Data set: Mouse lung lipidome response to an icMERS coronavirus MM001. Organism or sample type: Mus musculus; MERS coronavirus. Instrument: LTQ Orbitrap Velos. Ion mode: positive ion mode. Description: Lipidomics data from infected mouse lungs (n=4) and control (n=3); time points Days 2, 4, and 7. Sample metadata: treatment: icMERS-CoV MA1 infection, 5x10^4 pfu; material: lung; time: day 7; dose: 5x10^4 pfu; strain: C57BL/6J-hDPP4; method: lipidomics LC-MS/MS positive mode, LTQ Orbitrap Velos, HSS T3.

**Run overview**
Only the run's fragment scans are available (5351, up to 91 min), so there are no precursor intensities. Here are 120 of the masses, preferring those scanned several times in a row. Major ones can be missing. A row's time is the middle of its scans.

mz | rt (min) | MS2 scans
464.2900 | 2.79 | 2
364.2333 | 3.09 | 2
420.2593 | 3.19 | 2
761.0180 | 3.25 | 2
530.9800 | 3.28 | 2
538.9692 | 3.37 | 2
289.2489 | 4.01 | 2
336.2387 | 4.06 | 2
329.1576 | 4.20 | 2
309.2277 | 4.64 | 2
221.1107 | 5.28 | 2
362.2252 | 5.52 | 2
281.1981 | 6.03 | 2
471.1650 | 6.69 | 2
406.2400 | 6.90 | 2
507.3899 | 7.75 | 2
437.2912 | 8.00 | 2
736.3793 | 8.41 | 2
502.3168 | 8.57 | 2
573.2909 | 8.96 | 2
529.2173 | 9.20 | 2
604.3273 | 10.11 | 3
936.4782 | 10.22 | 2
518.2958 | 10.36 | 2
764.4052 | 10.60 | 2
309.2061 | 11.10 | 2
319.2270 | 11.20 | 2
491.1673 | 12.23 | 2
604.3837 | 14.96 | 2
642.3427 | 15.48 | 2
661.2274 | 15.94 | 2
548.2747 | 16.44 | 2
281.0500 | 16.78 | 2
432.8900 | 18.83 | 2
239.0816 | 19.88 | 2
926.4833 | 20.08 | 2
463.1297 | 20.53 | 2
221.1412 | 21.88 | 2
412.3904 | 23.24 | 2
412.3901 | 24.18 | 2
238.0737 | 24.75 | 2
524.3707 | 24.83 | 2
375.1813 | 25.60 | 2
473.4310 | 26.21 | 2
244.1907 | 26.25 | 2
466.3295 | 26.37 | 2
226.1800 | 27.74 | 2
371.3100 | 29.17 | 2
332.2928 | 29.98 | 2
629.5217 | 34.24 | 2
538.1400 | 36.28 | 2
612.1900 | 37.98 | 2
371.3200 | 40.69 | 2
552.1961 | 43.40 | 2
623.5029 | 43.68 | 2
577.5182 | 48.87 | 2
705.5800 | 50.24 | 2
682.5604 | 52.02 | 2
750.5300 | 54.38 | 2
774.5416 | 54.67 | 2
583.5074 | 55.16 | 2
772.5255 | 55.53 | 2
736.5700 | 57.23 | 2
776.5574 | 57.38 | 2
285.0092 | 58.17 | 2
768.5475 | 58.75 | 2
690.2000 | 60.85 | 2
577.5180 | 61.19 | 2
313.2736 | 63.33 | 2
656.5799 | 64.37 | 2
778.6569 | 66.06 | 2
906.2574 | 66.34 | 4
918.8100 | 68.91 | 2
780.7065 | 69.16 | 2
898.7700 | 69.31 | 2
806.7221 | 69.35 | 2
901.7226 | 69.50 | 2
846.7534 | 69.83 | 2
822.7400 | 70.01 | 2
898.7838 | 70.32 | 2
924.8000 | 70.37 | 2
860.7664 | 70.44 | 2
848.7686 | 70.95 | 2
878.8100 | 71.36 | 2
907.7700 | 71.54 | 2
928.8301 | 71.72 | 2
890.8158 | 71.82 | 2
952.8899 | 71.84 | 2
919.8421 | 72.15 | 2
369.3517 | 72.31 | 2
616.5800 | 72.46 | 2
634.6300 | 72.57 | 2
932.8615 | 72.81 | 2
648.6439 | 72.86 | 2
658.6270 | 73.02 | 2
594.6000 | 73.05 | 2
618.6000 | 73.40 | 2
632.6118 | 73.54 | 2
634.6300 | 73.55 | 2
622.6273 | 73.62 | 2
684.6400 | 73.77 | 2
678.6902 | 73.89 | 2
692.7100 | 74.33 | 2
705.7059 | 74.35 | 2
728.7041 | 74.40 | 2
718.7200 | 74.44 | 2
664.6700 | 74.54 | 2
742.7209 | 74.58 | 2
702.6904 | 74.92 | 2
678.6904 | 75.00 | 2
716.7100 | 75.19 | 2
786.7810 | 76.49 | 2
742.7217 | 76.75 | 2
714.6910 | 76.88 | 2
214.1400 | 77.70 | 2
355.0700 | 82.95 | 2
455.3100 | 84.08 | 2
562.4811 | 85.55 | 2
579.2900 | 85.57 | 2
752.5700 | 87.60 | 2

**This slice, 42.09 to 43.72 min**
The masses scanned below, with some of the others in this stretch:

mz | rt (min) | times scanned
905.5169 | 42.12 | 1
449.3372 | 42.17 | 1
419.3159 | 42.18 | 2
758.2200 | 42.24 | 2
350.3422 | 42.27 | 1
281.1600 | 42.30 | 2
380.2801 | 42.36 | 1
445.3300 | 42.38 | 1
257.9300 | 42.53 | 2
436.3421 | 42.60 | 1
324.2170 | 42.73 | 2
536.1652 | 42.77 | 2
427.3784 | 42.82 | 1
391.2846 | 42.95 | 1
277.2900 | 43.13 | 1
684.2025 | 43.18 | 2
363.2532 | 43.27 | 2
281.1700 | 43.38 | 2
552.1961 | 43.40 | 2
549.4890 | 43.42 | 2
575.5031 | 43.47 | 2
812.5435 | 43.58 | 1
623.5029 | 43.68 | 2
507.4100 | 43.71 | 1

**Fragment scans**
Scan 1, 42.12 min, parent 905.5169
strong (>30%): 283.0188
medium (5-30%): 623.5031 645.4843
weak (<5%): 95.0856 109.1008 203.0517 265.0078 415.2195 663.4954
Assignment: [M+Na]+ of PI 38:6, C47H79O13P.
Peak formulas, by exact mass:
  265.0078: C6H11NaO8P+
  283.0188: C6H13NaO9P+

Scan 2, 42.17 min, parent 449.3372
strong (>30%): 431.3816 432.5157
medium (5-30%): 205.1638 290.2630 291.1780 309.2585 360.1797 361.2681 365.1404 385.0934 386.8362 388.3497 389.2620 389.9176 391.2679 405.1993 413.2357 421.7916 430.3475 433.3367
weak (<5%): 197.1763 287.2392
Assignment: Tentative composition C26H45N2O4+. This scan alone may not settle the call. Much of the strong signal is not assigned to this ion.

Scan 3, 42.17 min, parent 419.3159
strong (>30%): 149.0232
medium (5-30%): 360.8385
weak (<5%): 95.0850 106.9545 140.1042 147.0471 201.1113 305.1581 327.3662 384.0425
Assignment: Ion C26H43O4+, likely [M+H]+ of C26H42O4; structure open. Likely class: Benzene and substituted derivatives.
Peak formulas, by exact mass:
  149.0232: C8H5O3+

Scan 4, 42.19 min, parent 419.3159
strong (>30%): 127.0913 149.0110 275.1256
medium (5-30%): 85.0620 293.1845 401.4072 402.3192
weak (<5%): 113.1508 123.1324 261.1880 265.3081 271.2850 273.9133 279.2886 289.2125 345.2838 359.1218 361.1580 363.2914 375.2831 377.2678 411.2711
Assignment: The ion is C26H43O4+. This scan alone may not settle the call. Much of the strong signal is not assigned to this ion.

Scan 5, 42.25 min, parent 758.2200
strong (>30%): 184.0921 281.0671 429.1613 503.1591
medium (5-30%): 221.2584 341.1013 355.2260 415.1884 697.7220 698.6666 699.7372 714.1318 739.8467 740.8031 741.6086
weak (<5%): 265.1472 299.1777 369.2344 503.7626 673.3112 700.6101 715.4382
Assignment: Likely siloxane background ion. This scan alone may not settle the call.

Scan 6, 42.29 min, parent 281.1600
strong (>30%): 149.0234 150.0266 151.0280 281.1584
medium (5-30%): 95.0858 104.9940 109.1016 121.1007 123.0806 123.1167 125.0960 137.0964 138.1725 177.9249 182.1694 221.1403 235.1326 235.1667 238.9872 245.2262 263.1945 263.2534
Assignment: Mass differences fit C2H4O2 to 221.1403. By mass alone: 121.1007 C9H13+.

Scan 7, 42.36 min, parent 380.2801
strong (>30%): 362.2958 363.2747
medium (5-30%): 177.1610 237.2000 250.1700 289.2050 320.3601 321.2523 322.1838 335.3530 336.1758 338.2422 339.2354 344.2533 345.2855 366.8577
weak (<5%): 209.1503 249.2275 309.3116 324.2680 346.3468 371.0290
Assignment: Tentative composition C22H38NO4+.

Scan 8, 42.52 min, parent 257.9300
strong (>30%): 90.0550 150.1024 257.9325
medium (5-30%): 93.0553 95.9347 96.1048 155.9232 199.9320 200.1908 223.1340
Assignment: No confident match or formula.

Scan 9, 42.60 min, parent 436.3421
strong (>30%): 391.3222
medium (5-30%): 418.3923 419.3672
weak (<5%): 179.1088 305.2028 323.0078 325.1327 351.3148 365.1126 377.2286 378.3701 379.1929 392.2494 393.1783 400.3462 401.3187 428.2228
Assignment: Mass differences fit CH3NO to 391.3222. Candidate ion formulas, none certain: C26H46NO4+, score 0.10.

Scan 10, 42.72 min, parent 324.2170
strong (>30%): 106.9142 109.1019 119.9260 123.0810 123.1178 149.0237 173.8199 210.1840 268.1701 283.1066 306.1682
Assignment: Tentative composition C18H30NO4+.

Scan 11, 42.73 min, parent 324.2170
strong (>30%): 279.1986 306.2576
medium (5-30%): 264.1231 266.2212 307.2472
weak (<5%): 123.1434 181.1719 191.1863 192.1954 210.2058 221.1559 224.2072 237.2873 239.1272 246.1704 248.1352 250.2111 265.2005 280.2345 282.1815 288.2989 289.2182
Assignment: Tentative composition C18H30NO4+. Much of the strong signal is not assigned to this ion.

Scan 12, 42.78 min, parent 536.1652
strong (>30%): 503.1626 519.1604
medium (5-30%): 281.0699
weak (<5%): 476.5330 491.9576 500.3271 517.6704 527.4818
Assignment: Likely siloxane background ion. This scan alone may not settle the call.

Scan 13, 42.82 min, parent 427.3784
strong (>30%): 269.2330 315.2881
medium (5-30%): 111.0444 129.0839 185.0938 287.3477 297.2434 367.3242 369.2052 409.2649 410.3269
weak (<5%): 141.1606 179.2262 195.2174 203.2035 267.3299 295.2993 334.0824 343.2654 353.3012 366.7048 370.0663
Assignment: Tentative composition C26H51O4+. Much of the strong signal is not assigned to this ion.

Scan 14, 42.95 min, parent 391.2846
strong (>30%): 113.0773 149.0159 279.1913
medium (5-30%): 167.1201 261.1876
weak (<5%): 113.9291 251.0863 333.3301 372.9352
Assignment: Ion C24H39O4+, likely [M+H]+ of C24H38O4; structure open. Much of the strong signal is not assigned to this ion.

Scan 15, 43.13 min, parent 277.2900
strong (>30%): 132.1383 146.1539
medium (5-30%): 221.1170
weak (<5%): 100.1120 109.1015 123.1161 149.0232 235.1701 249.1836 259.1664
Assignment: Unknown.

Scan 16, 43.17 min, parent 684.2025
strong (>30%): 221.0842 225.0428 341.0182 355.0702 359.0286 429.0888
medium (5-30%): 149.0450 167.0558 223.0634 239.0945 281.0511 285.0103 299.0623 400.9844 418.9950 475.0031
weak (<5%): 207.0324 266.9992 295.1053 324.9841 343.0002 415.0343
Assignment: Likely siloxane background ion.

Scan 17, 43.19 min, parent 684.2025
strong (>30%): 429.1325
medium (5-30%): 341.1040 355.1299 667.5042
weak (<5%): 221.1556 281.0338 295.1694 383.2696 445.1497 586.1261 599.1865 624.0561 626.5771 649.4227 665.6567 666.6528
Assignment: Likely siloxane background ion. This scan alone may not settle the call.

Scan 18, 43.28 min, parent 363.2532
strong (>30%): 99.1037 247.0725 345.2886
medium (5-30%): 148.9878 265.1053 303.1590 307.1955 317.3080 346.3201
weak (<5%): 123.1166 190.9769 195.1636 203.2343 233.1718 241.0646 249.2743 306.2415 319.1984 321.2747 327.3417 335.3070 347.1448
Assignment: The ion is C22H35O4+. This scan alone may not settle the call. Much of the strong signal is not assigned to this ion.

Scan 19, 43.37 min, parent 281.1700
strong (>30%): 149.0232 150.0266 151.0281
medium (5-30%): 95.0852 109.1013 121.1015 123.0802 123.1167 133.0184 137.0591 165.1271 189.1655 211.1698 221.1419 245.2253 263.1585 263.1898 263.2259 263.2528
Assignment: By mass alone: 123.1167 C9H15+, 121.1015 C9H13+, 109.1013 C8H13+.

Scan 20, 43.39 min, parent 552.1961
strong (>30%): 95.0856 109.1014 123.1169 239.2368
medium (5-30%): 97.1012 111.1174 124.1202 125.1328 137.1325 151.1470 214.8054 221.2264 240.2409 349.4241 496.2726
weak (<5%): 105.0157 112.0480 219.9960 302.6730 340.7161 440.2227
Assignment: By mass alone: 137.1325 C10H17+, 125.1328 C9H17+, 123.1169 C9H15+, 111.1174 C8H15+, 109.1014 C8H13+, 97.1012 C7H13+, 95.0856 C7H11+.

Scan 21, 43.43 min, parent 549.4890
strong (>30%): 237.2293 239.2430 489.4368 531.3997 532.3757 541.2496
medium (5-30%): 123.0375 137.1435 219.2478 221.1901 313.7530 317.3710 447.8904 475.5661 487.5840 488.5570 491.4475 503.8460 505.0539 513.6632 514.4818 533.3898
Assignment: The ion is C35H65O4+. This scan alone may not settle the call.

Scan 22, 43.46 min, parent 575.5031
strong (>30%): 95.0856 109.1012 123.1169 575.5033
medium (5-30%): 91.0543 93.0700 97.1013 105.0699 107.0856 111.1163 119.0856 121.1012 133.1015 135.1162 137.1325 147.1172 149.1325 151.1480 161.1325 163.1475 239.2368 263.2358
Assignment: Tentative composition C37H67O4+.
Peak formulas, by exact mass:
  91.0543: C7H7+
  93.0700: C7H9+
  95.0856: C7H11+
  97.1013: C7H13+
  105.0699: C8H9+
  107.0856: C8H11+
  109.1012: C8H13+
  111.1163: C8H15+
  119.0856: C9H11+
  121.1012: C9H13+
  123.1169: C9H15+
  133.1015: C10H13+
  135.1162: C10H15+
  137.1325: C10H17+
  147.1172: C11H15+
  149.1325: C11H17+
  151.1480: C11H19+
  161.1325: C12H17+
  163.1475: C12H19+
  239.2368: C16H31O+
  263.2358: C18H31O+
  575.5033: C37H67O4+ precursor

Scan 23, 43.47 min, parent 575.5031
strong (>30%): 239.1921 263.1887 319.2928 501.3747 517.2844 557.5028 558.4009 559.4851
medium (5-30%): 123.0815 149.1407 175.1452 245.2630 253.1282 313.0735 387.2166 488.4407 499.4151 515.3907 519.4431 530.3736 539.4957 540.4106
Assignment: The ion is C37H67O4+. This scan alone may not settle the call.

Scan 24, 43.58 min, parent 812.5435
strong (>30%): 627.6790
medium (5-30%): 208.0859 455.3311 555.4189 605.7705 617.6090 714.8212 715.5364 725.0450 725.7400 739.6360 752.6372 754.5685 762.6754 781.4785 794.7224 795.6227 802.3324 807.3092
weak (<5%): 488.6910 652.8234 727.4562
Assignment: Tentative composition C44H79NO10P+. Much of the strong signal is not assigned to this ion.

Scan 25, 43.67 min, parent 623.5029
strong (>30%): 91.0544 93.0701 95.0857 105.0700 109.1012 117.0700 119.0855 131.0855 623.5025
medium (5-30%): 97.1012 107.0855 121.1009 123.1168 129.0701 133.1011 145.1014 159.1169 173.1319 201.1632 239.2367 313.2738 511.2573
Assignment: Ion C41H67O4+, likely [M+H-H2O]+ of C41H68O5; structure open. Likely class: Glycerolipids.
Peak formulas, by exact mass:
  91.0544: C7H7+
  93.0701: C7H9+
  95.0857: C7H11+
  97.1012: C7H13+
  105.0700: C8H9+
  107.0855: C8H11+
  109.1012: C8H13+
  117.0700: C9H9+
  119.0855: C9H11+
  121.1009: C9H13+
  123.1168: C9H15+
  129.0701: C10H9+
  131.0855: C10H11+
  133.1011: C10H13+
  145.1014: C11H13+
  159.1169: C12H15+
  173.1319: C13H17+
  201.1632: C15H21+
  239.2367: C16H31O+
  313.2738: C19H37O3+
  623.5025: C41H67O4+ precursor

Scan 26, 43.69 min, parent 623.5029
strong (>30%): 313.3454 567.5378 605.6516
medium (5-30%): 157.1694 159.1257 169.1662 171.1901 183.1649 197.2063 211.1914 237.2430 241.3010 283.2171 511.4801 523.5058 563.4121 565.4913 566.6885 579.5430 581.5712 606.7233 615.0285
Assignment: The ion is C41H67O4+. This scan alone may not settle the call.

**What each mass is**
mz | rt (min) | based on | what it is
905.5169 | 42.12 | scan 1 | PI 38:6, C47H79O13P [M+Na]+
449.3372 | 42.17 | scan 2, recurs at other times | tentatively C26H45N2O4+ (the spectrum may be mixed) (perhaps background, or a peak's tail)
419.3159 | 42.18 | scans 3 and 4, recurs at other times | probably C26H42O4 [M+H]+ (perhaps background, or a peak's tail)
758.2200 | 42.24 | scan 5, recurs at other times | probably a siloxane background ion (perhaps background, or a peak's tail)
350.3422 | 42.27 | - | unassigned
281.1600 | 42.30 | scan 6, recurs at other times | unassigned (perhaps background, or a peak's tail)
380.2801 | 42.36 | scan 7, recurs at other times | tentatively C22H38NO4+ (perhaps background, or a peak's tail)
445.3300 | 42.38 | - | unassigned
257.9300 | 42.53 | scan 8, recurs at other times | unassigned (perhaps background, or a peak's tail)
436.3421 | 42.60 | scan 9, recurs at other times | unassigned (perhaps background, or a peak's tail)
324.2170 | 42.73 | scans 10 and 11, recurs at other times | tentatively C18H30NO4+ (perhaps background, or a peak's tail)
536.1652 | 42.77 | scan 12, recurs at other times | probably a siloxane background ion (perhaps background, or a peak's tail)
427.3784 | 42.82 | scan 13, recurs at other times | tentatively C26H51O4+ (the spectrum may be mixed) (perhaps background, or a peak's tail)
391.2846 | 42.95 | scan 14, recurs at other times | probably C24H38O4 [M+H]+ (the spectrum may be mixed) (perhaps background, or a peak's tail)
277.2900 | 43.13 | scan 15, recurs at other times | unassigned (perhaps background, or a peak's tail)
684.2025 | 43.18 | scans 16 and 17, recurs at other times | probably a siloxane background ion (perhaps background, or a peak's tail)
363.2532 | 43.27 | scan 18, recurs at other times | probably C22H35O4+ (the spectrum may be mixed) (perhaps background, or a peak's tail)
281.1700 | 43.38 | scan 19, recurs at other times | unassigned (perhaps background, or a peak's tail)
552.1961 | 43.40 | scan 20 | unassigned
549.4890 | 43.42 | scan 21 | probably C35H65O4+
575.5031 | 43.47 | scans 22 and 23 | tentatively C37H67O4+
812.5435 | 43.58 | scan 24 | tentatively C44H79NO10P+ (the spectrum may be mixed)
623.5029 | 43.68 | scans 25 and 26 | probably C41H68O5 [M+H-H2O]+
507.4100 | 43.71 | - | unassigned